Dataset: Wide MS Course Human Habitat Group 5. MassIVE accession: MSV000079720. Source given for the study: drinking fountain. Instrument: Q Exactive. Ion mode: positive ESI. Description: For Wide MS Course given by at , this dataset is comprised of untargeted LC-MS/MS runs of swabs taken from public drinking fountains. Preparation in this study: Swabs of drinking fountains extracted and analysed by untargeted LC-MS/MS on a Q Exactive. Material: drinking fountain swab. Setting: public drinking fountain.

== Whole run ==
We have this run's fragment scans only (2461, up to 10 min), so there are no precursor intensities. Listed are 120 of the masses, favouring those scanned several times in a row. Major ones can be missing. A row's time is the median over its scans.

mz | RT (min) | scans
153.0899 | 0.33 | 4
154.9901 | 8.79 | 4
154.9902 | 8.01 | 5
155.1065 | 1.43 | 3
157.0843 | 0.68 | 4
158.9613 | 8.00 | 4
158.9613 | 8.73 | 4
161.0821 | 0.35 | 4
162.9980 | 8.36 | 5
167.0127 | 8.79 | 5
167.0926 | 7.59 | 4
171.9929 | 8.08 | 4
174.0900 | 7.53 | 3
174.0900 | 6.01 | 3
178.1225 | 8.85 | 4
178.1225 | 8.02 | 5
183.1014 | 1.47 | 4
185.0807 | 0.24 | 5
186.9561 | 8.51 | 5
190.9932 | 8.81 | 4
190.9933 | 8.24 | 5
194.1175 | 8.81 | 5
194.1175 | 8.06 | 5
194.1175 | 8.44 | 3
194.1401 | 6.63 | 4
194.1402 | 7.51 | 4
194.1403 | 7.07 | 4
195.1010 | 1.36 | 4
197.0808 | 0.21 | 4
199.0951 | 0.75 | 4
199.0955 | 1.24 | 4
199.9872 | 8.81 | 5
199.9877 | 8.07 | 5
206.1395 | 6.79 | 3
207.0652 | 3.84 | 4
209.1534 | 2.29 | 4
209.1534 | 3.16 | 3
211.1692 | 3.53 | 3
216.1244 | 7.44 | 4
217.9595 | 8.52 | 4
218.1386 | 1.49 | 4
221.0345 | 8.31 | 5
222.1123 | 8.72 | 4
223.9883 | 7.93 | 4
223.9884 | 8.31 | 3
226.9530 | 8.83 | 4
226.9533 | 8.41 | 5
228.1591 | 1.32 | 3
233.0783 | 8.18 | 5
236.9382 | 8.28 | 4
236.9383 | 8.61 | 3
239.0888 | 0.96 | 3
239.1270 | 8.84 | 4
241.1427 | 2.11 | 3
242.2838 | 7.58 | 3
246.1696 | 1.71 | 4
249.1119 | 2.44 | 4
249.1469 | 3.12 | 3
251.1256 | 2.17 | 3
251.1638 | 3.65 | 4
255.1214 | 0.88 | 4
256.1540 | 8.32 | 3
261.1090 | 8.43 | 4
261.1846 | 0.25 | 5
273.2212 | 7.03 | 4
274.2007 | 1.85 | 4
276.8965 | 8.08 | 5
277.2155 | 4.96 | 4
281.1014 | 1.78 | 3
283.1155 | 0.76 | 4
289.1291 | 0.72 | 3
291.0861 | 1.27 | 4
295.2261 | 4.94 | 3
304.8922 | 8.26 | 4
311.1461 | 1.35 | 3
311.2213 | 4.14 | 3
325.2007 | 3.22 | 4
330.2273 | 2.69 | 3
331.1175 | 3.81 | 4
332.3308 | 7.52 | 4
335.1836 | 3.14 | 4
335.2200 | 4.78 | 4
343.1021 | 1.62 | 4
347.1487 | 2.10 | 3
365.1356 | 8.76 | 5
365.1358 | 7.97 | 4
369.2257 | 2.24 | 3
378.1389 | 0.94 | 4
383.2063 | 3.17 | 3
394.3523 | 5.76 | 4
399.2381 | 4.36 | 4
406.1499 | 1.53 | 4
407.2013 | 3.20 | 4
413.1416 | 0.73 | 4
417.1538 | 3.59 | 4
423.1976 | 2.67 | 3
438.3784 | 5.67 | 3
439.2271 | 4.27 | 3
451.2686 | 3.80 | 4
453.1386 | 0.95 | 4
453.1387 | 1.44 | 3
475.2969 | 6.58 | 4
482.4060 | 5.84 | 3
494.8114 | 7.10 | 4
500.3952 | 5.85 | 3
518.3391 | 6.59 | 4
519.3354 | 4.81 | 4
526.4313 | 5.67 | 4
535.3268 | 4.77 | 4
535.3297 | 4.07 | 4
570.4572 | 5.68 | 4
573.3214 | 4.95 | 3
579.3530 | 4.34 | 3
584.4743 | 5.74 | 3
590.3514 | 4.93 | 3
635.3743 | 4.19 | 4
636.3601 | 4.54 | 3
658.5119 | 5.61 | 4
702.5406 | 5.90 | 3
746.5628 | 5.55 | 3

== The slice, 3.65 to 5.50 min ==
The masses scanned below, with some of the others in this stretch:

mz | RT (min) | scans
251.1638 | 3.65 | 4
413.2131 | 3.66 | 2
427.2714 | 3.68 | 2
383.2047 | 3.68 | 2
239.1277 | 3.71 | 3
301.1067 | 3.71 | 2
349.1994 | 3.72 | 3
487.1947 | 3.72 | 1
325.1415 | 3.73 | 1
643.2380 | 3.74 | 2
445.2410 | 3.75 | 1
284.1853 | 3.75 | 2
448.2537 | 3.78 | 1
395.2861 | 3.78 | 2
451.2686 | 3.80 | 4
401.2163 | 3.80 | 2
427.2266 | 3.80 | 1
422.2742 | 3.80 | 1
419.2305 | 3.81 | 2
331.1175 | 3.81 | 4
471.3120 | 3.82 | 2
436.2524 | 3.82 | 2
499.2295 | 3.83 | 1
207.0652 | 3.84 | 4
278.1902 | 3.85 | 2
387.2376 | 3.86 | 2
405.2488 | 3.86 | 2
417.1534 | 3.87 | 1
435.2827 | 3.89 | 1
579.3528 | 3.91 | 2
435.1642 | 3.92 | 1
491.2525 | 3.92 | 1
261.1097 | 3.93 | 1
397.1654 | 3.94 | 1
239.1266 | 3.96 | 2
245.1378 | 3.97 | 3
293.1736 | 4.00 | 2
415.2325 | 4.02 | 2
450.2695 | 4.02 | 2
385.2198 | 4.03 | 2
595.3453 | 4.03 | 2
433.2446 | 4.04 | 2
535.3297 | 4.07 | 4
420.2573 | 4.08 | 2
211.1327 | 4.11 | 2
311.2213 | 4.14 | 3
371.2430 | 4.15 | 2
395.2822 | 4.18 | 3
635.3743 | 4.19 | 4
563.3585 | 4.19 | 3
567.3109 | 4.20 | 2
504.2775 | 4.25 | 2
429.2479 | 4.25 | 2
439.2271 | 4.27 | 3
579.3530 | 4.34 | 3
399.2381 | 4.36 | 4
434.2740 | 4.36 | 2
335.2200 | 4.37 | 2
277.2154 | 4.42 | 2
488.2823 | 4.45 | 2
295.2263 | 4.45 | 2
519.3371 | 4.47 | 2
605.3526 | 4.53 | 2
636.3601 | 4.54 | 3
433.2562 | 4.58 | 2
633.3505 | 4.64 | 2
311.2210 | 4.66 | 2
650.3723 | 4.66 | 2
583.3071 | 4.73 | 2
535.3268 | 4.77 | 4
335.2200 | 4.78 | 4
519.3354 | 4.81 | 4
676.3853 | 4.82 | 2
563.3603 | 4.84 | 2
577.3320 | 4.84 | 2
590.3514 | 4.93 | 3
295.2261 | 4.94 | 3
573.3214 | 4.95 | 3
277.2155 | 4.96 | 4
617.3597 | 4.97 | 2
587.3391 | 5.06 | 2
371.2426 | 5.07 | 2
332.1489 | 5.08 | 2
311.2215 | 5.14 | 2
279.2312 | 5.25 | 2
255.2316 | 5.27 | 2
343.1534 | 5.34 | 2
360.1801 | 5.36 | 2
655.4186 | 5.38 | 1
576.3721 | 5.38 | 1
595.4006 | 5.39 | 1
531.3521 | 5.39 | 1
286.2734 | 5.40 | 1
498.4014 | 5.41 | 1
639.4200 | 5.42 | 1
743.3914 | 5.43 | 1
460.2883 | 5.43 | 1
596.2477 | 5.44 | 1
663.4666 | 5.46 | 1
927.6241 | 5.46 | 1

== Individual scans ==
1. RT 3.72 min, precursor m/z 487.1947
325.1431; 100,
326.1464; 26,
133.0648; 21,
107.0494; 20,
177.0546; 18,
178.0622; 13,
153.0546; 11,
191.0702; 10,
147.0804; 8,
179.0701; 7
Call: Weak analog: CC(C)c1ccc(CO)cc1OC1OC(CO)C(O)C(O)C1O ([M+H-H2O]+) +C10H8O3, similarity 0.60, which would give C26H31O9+. Tentative formulas, best first: C26H31O9+, score 0.77. If C26H31O9+: peaks explained: 325.1431 C20H21O4+, 191.0702 C11H11O3+, 179.0701 C10H11O3+, 177.0546 C10H9O3+, 153.0546 C8H9O3+, 147.0804 C10H11O+, 133.0648 C9H9O+, 107.0494 C7H7O+. Losses from the precursor: C6H10O5 to 325.1431.

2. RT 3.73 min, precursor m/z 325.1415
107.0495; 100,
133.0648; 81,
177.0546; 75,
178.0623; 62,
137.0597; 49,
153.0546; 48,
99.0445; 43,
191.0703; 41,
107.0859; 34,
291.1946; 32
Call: Tentative formulas, best first: C20H21O4+, score 0.28; C13H26O7P+, score 0.20. By mass alone: 107.0859 C8H11+, 107.0495 C7H7O+, 99.0445 C5H7O2+.

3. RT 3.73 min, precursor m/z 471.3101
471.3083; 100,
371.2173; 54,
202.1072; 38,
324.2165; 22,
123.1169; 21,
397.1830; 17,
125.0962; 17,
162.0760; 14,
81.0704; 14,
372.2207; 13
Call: By mass alone: 123.1169 C9H15+, 81.0704 C6H9+.

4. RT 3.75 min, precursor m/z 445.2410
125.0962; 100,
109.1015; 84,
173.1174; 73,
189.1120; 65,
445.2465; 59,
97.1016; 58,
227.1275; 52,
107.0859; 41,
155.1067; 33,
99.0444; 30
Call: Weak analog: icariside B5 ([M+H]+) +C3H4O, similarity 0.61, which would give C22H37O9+. Tentative formulas, best first: C26H37O4S+, score 0.62; C22H37O9+, score 0.15; C20H38NaO9+, score 0.14. Top candidate: [M+H]+ of C26H36O4S. If C26H37O4S+: assigned product ions: 227.1275 C12H19O4+, 189.1120 C9H17O4+, 173.1174 C9H17O3+, 155.1067 C9H15O2+, 109.1015 C8H13+, 107.0859 C8H11+, 99.0444 C5H7O2+, 97.1016 C7H13+.

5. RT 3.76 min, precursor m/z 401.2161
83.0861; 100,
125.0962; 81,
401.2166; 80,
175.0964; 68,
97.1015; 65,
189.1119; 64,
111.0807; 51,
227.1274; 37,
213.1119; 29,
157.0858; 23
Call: Best ion formula, uncertain: C20H33O8+. Estimated probability 0.70.
Fragment ions:
  83.0861 C6H11+
  97.1015 C7H13+
  111.0807 C7H11O+
  157.0858 C8H13O3+
  175.0964 C8H15O4+
  189.1119 C9H17O4+
  213.1119 C11H17O4+ loss of C9H16O4
  227.1274 C12H19O4+ loss of C8H14O4
  401.2166 C20H33O8+ precursor

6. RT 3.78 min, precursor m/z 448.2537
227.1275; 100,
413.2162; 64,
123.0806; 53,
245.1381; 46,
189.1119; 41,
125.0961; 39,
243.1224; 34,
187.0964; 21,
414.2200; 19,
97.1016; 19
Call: Best ion formula, uncertain: C21H38NO9+.
Fragment ions:
  97.1016 C7H13+
  187.0964 C9H15O4+
  189.1119 C9H17O4+
  227.1275 C12H19O4+
  243.1224 C12H19O5+
  245.1381 C12H21O5+
  413.2162 C21H33O8+ loss of H2O + NH3

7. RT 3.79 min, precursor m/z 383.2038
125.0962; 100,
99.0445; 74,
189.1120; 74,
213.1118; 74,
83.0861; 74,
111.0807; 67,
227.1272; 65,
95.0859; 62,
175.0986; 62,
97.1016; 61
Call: Tentative formulas, best first: C18H32NaO7+, score 0.13. By mass alone: 111.0807 C7H11O+, 99.0445 C5H7O2+, 97.1016 C7H13+, 95.0859 C7H11+, 83.0861 C6H11+.

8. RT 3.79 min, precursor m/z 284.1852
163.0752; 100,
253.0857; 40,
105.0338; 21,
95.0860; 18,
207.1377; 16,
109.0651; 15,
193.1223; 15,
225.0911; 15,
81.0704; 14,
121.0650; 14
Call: Best ion formula, uncertain: C15H26NO4+. Estimated probability 0.64.
Candidates for C15H22O4 [M+NH4]+, with the chance of each:
  4,8-Dihydroxyeudesm-7(11)-en-12,8-olide, CC1=C2CC3C(C)(O)CCCC3(C)CC2(O)OC1=O: 19%
  CC(=O)OC1CCC(C)(C)C2(C(C)=O)C(C(C)=O)C12: 3%
  other: 78%
Fragment ions:
  81.0704 C6H9+
  95.0860 C7H11+ loss of C8H15NO4
  105.0338 C7H5O+
  109.0651 C7H9O+ loss of C8H17NO3
  121.0650 C8H9O+ loss of C7H17NO3
  193.1223 C12H17O2+ loss of C3H9NO2
  207.1377 C13H19O2+ loss of C2H7NO2

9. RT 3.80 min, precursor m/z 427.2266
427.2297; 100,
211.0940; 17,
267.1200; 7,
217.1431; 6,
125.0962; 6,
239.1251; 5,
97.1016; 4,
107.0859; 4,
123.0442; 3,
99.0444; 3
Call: By mass alone: 123.0442 C7H7O2+, 107.0859 C8H11+, 99.0444 C5H7O2+, 97.1016 C7H13+.

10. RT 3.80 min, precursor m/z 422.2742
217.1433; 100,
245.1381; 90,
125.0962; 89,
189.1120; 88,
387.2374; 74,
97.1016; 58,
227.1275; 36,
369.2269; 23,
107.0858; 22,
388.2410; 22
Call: Best ion formula, uncertain: C20H40NO8+.
Fragment ions:
  97.1016 C7H13+
  107.0858 C8H11+
  189.1120 C9H17O4+
  217.1433 C11H21O4+
  227.1275 C12H19O4+
  245.1381 C12H21O5+ loss of C8H19NO3
  369.2269 C20H33O6+ loss of 2 H2O + NH3
  387.2374 C20H35O7+ loss of H2O + NH3

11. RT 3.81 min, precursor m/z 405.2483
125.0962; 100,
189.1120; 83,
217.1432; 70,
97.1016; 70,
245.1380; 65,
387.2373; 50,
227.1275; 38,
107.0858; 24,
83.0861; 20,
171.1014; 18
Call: Best ion formula, uncertain: C20H37O8+.
Fragment ions:
  83.0861 C6H11+
  97.1016 C7H13+
  107.0858 C8H11+
  171.1014 C9H15O3+
  189.1120 C9H17O4+
  217.1432 C11H21O4+ loss of C9H16O4
  227.1275 C12H19O4+ loss of C8H18O4
  245.1380 C12H21O5+ loss of C8H16O3
  387.2373 C20H35O7+ loss of H2O

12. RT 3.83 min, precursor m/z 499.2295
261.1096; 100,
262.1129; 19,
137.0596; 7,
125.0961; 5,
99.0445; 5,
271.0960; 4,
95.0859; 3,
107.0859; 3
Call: Best ion formula, uncertain: C26H36NaO8+. This ion alone may not settle the call. Estimated probability 0.60.
Fragment ions:
  99.0445 C5H7O2+
  137.0596 C8H9O2+
  261.1096 C13H18NaO4+

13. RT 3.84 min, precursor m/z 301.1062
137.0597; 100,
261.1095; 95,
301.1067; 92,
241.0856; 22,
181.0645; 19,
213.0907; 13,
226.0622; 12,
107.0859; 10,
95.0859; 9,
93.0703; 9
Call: Best ion formula, uncertain: C17H17O5+. Estimated probability 0.80.
Candidates for C17H16O5 [M+H]+, with the chance of each:
  2,3-bis(4-hydroxy-3-methoxyphenyl)prop-2-enal, COc1cc(C=C(C=O)c2ccc(O)c(OC)c2)ccc1O: 8%
  COc1cc(C=Cc2cc(C=O)c(O)c(OC)c2)ccc1O: 4%
  other: 88%
Fragment ions:
  93.0703 C7H9+
  95.0859 C7H11+
  107.0859 C8H11+ loss of C9H6O5
  137.0597 C8H9O2+ loss of C9H8O3
  181.0645 C13H9O+ loss of C4H8O4
  213.0907 C14H13O2+ loss of C3H4O3
  226.0622 C14H10O3+•
  241.0856 C15H13O3+ loss of C2H4O2
  301.1067 C17H17O5+ precursor

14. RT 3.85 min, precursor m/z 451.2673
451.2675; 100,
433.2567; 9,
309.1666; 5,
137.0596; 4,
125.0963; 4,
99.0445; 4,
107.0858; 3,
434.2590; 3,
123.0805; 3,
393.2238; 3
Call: Tentative formulas, best first: C23H40NaO7+, score 0.14. Losses from the precursor: H2O to 433.2567. By mass alone: 107.0858 C8H11+, 99.0445 C5H7O2+.

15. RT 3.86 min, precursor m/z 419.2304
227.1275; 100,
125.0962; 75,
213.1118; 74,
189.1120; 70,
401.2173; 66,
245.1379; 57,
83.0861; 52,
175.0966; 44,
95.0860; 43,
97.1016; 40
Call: Tentative formulas, best first: C19H36N2O6P+, score 0.10. By mass alone: 97.1016 C7H13+, 95.0860 C7H11+, 83.0861 C6H11+.

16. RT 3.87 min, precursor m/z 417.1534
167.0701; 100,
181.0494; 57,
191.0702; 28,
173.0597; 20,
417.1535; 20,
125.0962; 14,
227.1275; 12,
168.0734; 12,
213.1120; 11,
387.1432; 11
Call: Tentatively Ciwujiatone, COc1cc(C(=O)C2COC(c3cc(OC)c(O)c(OC)c3)C2CO)cc(OC)c1O (C22H26O9, [M+H-H2O]+). Estimated probability 0.53. Class: Furanoid lignans.
Candidates for C22H26O9 [M+H-H2O]+, with the chance of each:
  Ciwujiatone, COc1cc(C(=O)C2COC(c3cc(OC)c(O)c(OC)c3)C2CO)cc(OC)c1O: 53%
  COc1cc(C2OCC3C2COC3(O)c2cc(OC)c(O)c(OC)c2)cc(OC)c1O (in silico): 3%
  other: 44%
Fragment ions:
  167.0701 C9H11O3+
  173.0597 C11H9O2+
  181.0494 C9H9O4+
  191.0702 C11H11O3+
  213.1120 C11H17O4+
  227.1275 C12H19O4+ loss of C10H6O4
  387.1432 C21H23O7+ loss of CH2O
  417.1535 C22H25O8+ precursor

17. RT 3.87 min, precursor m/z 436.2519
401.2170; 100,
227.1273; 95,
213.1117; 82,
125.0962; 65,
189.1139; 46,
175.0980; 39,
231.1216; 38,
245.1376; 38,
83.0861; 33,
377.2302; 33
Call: Best ion formula, uncertain: C20H38NO9+.
Fragment ions:
  83.0861 C6H11+
  213.1117 C11H17O4+
  227.1273 C12H19O4+
  245.1376 C12H21O5+ loss of C8H17NO4
  401.2170 C20H33O8+ loss of H2O + NH3

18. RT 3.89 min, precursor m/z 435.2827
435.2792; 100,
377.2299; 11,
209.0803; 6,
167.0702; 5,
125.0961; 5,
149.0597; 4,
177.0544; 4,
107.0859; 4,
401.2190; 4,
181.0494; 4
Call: Tentative formulas, best first: C22H40N2NaO5+, score 0.17. By mass alone: 107.0859 C8H11+.

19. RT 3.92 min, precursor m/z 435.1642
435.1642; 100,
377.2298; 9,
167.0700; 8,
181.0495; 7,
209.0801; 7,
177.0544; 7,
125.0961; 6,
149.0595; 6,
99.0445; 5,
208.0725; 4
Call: Best ion formula, uncertain: C22H27O9+. This ion alone may not settle the call. Estimated probability 0.80.
Fragment ions:
  99.0445 C5H7O2+
  149.0595 C9H9O2+
  167.0700 C9H11O3+
  177.0544 C10H9O3+
  181.0495 C9H9O4+
  208.0725 C11H12O4+•
  209.0801 C11H13O4+
  435.1642 C22H27O9+ precursor

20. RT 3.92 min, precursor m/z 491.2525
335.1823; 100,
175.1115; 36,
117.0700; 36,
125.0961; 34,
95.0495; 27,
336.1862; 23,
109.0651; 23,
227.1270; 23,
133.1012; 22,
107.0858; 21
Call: By mass alone: 117.0700 C9H9+, 109.0651 C7H9O+, 107.0858 C8H11+, 95.0495 C6H7O+.

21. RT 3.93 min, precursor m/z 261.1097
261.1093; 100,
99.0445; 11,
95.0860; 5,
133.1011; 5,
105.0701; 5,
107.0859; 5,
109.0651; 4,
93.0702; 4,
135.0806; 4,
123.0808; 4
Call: Likely formula C13H18O4 ([M+Na]+, ion C13H18NaO4+). Estimated probability 0.76.
Fragment ions:
  93.0702 C7H9+ loss of C6H9NaO4
  95.0860 C7H11+ loss of C6H7NaO4
  99.0445 C5H7O2+ loss of C8H11NaO2
  105.0701 C8H9+ loss of C5H9NaO4
  107.0859 C8H11+ loss of C5H7NaO4
  109.0651 C7H9O+ loss of C6H9NaO3
  261.1093 C13H18NaO4+ precursor

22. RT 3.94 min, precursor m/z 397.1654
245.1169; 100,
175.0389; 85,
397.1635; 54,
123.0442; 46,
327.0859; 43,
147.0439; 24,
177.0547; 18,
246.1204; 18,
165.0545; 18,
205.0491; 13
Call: Best ion formula, uncertain: C23H25O6+. Estimated probability 0.68.
Fragment ions:
  123.0442 C7H7O2+
  147.0439 C9H7O2+
  165.0545 C9H9O3+
  175.0389 C10H7O3+
  177.0547 C10H9O3+
  205.0491 C11H9O4+ loss of C12H16O2
  245.1169 C15H17O3+ loss of C8H8O3
  327.0859 C18H15O6+ loss of C5H10
  397.1635 C23H25O6+ precursor

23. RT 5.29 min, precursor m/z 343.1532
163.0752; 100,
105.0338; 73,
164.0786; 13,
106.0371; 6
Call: [M+H]+ of C20H22O5; probably Di(propylene glycol) dibenzoate, CC(COCC(C)OC(=O)c1ccccc1)OC(=O)c1ccccc1 or a near isomer. Estimated probability 0.84. Class: Benzene and substituted derivatives.
Candidates for C20H22O5 [M+H]+, with the chance of each:
  Di(propylene glycol) dibenzoate, CC(COCC(C)OC(=O)c1ccccc1)OC(=O)c1ccccc1: 31%
  2-(2-benzoyloxypropoxy)propyl benzoate, CC(COC(=O)c1ccccc1)OCC(C)OC(=O)c1ccccc1: 11%
  3-(3-benzoyloxypropoxy)propyl benzoate, O=C(OCCCOCCCOC(=O)c1ccccc1)c1ccccc1: 10%
  2-(1-benzoyloxypropan-2-yloxy)propyl benzoate, CC(COC(=O)c1ccccc1)OC(C)COC(=O)c1ccccc1: 9%
  other: 39%
Fragment ions:
  105.0338 C7H5O+
  163.0752 C10H11O2+ loss of C10H12O3

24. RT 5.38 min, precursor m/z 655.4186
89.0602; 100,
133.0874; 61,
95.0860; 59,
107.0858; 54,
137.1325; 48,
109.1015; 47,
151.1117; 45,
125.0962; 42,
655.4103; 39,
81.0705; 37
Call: By mass alone: 137.1325 C10H17+, 109.1015 C8H13+, 107.0858 C8H11+, 95.0860 C7H11+, 89.0602 C4H9O2+, 81.0705 C6H9+. Possible markers: 89.0602 (polyethylene glycol unit).

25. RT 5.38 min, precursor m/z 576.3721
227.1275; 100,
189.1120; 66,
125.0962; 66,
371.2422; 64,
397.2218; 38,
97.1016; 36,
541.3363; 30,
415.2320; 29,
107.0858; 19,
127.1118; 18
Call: Best ion formula, uncertain: C29H54NO10+.
Fragment ions:
  97.1016 C7H13+
  107.0858 C8H11+
  127.1118 C8H15O+
  189.1120 C9H17O4+
  227.1275 C12H19O4+
  371.2422 C20H35O6+
  415.2320 C21H35O8+ loss of C8H19NO2
  541.3363 C29H49O9+ loss of H2O + NH3

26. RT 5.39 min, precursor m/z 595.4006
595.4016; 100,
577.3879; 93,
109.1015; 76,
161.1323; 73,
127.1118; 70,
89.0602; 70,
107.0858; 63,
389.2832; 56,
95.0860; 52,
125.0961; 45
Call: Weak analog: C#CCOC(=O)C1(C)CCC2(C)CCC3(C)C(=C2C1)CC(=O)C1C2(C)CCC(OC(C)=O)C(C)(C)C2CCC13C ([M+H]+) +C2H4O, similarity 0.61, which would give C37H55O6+. By mass alone: 161.1323 C12H17+, 127.1118 C8H15O+, 109.1015 C8H13+, 107.0858 C8H11+, 95.0860 C7H11+, 89.0602 C4H9O2+. Possible markers: 89.0602 (polyethylene glycol unit).

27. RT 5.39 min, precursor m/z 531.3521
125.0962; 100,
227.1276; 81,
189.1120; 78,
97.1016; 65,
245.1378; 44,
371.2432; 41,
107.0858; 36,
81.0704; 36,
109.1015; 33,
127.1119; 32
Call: Best ion formula, uncertain: C28H51O9+.
Fragment ions:
  81.0704 C6H9+
  97.1016 C7H13+
  107.0858 C8H11+
  109.1015 C8H13+
  127.1119 C8H15O+
  189.1120 C9H17O4+
  227.1276 C12H19O4+
  245.1378 C12H21O5+
  371.2432 C20H35O6+ loss of C8H16O3

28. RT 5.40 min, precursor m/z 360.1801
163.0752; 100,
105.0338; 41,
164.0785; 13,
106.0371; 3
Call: Appears at about the same time as scan 23, and together they fit one molecule, C20H22O5, as [M+H]+ there and [M+NH4]+ here. Tentatively Di(propylene glycol) dibenzoate, CC(COCC(C)OC(=O)c1ccccc1)OC(=O)c1ccccc1 (C20H22O5, [M+NH4]+). Estimated probability 0.53. Class: Benzene and substituted derivatives.
Candidates for C20H22O5 [M+NH4]+, with the chance of each:
  Di(propylene glycol) dibenzoate, CC(COCC(C)OC(=O)c1ccccc1)OC(=O)c1ccccc1: 53%
  2-(2-benzoyloxypropoxy)propyl benzoate, CC(COC(=O)c1ccccc1)OCC(C)OC(=O)c1ccccc1: 14%
  2-(1-benzoyloxypropan-2-yloxy)propyl benzoate, CC(COC(=O)c1ccccc1)OC(C)COC(=O)c1ccccc1: 6%
  3-(3-benzoyloxypropoxy)propyl benzoate, O=C(OCCCOCCCOC(=O)c1ccccc1)c1ccccc1: 4%
  other: 23%
Fragment ions:
  105.0338 C7H5O+
  163.0752 C10H11O2+ loss of C10H15NO3

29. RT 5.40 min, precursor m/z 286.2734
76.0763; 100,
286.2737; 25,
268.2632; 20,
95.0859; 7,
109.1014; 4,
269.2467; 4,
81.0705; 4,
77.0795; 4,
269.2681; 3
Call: Tentatively N-(2-hydroxypropyl)tetradecanamide, CCCCCCCCCCCCCC(=O)NCC(C)O or a related isomer (C17H35NO2, [M+H]+). Estimated probability 0.63. Class: Fatty Acyls.
Fragment ions:
  76.0763 C3H10NO+
  81.0705 C6H9+
  95.0859 C7H11+
  109.1014 C8H13+
  268.2632 C17H34NO+ loss of H2O
  269.2467 C17H33O2+ loss of NH3
  286.2737 C17H36NO2+ precursor

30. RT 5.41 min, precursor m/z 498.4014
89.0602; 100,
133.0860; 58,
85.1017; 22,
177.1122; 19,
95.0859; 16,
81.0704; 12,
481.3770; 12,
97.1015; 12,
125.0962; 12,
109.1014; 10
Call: Tentatively CCCCCCCCCCCOCCOCCOCCOCCOCCOCCOCCO or a related isomer (C25H52O8, [M+NH4]+). Estimated probability 0.51. Class: Organooxygen compounds.
Candidates for C25H52O8 [M+NH4]+, with the chance of each:
  CCCCCCCCCCCOCCOCCOCCOCCOCCOCCOCCO: 37%
  other: 63%
Fragment ions:
  81.0704 C6H9+
  85.1017 C6H13+
  89.0602 C4H9O2+
  95.0859 C7H11+
  97.1015 C7H13+
  109.1014 C8H13+
  177.1122 C8H17O4+

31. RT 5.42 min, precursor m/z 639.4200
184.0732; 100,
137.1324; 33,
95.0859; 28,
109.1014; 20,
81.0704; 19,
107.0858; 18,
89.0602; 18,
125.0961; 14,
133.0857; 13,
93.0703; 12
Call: By mass alone: 137.1324 C10H17+, 109.1014 C8H13+, 107.0858 C8H11+, 95.0859 C7H11+, 93.0703 C7H9+, 89.0602 C4H9O2+, 81.0704 C6H9+. Possible markers: 89.0602 (polyethylene glycol unit).

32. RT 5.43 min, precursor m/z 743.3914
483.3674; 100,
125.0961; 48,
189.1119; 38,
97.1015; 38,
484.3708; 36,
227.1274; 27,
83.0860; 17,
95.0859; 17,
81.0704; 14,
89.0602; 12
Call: Tentative formulas, best first: C41H60O10P+, score 0.22. By mass alone: 97.1015 C7H13+, 95.0859 C7H11+, 89.0602 C4H9O2+, 83.0860 C6H11+, 81.0704 C6H9+.

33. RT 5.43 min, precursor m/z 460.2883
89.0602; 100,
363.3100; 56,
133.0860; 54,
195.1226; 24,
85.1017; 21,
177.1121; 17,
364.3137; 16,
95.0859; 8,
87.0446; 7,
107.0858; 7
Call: By mass alone: 107.0858 C8H11+, 95.0859 C7H11+, 89.0602 C4H9O2+, 87.0446 C4H7O2+, 85.1017 C6H13+. Possible markers: 89.0602 (polyethylene glycol unit).

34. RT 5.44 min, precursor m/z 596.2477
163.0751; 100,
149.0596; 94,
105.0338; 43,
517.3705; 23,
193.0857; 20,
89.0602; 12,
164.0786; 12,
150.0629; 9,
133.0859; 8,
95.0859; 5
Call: Likely formula C32H34O10 ([M+NH4]+, ion C32H38NO10+). A better scan would help confirm this. Estimated probability 0.82.
Fragment ions:
  89.0602 C4H9O2+
  95.0859 C7H11+
  105.0338 C7H5O+
  149.0596 C9H9O2+
  163.0751 C10H11O2+
  193.0857 C11H13O3+

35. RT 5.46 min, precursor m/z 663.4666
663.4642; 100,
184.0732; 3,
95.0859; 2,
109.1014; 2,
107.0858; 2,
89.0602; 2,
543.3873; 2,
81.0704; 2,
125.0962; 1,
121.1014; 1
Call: By mass alone: 109.1014 C8H13+, 107.0858 C8H11+, 95.0859 C7H11+, 89.0602 C4H9O2+, 81.0704 C6H9+. Possible markers: 89.0602 (polyethylene glycol unit).

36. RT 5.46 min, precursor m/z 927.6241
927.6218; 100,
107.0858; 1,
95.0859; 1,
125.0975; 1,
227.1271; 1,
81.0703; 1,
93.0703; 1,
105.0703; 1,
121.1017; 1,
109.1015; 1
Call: Best ion formula, uncertain: C45H92NaO17+. This ion alone may not settle the call.

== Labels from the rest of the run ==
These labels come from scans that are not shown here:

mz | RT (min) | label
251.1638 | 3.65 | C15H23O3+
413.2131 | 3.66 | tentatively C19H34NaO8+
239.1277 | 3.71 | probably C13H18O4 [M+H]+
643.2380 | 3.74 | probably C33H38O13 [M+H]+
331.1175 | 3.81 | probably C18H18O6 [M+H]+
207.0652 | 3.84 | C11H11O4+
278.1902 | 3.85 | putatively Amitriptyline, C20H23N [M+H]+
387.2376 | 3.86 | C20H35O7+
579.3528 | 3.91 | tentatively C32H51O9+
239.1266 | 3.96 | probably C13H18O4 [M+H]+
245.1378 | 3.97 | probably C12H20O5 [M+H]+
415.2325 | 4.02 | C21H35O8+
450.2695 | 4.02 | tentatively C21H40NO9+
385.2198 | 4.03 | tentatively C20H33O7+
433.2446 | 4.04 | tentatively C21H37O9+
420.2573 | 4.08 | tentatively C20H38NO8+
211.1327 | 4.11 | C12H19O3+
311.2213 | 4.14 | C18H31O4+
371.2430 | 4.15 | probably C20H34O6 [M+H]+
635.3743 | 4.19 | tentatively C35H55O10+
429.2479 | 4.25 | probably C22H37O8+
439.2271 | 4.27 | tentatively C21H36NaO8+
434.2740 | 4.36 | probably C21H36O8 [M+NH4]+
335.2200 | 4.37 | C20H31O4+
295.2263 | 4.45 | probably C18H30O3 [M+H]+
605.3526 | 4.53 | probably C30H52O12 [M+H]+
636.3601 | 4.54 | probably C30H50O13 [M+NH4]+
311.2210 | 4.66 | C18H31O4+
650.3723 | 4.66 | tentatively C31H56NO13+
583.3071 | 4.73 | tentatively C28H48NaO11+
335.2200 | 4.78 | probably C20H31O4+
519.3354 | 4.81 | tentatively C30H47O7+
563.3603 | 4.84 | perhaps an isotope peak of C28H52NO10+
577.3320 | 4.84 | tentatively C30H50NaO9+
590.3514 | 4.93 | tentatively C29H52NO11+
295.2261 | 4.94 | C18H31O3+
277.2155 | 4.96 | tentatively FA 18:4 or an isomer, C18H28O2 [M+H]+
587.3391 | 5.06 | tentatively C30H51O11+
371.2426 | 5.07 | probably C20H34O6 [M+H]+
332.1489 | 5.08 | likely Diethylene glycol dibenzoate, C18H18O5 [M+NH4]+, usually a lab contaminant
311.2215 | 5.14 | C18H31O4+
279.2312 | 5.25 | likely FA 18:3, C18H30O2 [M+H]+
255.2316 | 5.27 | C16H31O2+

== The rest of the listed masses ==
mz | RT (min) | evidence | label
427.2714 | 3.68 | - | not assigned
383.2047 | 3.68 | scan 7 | not assigned
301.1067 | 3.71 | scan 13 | tentatively C17H17O5+
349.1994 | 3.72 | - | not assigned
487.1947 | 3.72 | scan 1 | not assigned
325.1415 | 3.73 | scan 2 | not assigned
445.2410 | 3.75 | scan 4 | not assigned
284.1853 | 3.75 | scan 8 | tentatively C15H26NO4+
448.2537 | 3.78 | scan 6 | tentatively C21H38NO9+
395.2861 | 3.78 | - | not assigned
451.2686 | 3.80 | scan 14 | not assigned
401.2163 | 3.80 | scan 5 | tentatively C20H33O8+
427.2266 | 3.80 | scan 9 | not assigned
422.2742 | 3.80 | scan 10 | tentatively C20H40NO8+
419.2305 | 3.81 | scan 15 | not assigned
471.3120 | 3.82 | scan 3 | not assigned
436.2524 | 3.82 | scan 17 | tentatively C20H38NO9+
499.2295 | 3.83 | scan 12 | tentatively C26H36NaO8+
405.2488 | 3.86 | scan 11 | tentatively C20H37O8+
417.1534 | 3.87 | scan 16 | tentatively Ciwujiatone, C22H26O9 [M+H-H2O]+
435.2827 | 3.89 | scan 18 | not assigned
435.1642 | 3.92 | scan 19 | tentatively C22H27O9+
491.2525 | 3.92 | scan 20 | not assigned
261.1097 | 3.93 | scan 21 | probably C13H18O4 [M+Na]+
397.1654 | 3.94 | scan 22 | tentatively C23H25O6+
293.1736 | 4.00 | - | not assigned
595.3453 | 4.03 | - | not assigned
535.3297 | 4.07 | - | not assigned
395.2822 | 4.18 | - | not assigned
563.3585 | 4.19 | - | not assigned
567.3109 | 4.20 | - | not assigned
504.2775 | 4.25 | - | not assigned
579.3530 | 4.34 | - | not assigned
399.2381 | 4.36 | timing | probably [M+H-H2O]+ of the molecule that gives 434.2740 (C21H36O8)
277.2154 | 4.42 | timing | probably [M+H-H2O]+ of the molecule that gives 295.2263 (C18H30O3)
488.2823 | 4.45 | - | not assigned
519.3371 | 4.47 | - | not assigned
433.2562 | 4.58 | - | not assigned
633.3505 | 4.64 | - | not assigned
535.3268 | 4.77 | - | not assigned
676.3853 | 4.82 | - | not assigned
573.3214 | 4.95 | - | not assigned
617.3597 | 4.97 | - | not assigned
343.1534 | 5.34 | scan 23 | likely Di(propylene glycol) dibenzoate or an isomer, C20H22O5 [M+H]+, usually a lab contaminant
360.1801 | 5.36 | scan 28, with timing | probably [M+NH4]+ of the molecule that gives 343.1534 (likely Di(propylene glycol) dibenzoate or an isomer), usually a lab contaminant
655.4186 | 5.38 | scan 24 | not assigned
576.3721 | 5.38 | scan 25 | tentatively C29H54NO10+
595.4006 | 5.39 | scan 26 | not assigned
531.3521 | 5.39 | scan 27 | tentatively C28H51O9+
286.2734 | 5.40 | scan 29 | tentatively N-(2-hydroxypropyl)tetradecanamide or an isomer, C17H35NO2 [M+H]+, usually a lab contaminant
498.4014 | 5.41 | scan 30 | tentatively CCCCCCCCCCCOCCOCCOCCOCCOCCOCCOCCO or an isomer, C25H52O8 [M+NH4]+, usually a lab contaminant
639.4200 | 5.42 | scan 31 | not assigned
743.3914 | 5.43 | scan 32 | not assigned
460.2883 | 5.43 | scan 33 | not assigned
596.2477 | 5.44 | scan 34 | probably C32H34O10 [M+NH4]+
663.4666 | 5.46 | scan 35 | not assigned
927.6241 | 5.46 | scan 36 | tentatively C45H92NaO17+

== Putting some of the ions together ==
- At 4.36 min, 2 masses probably come from one molecule, C21H36O8: 434.2740 [M+NH4]+ and 399.2381 [M+H-H2O]+.
- At 4.45 min, 2 masses probably come from one molecule, C18H30O3: 295.2263 [M+H]+ and 277.2154 [M+H-H2O]+.
- At 5.34 min, 2 masses probably come from one molecule, likely Di(propylene glycol) dibenzoate or an isomer (C20H22O5), usually a lab contaminant: 343.1534 [M+H]+ and 360.1801 [M+NH4]+.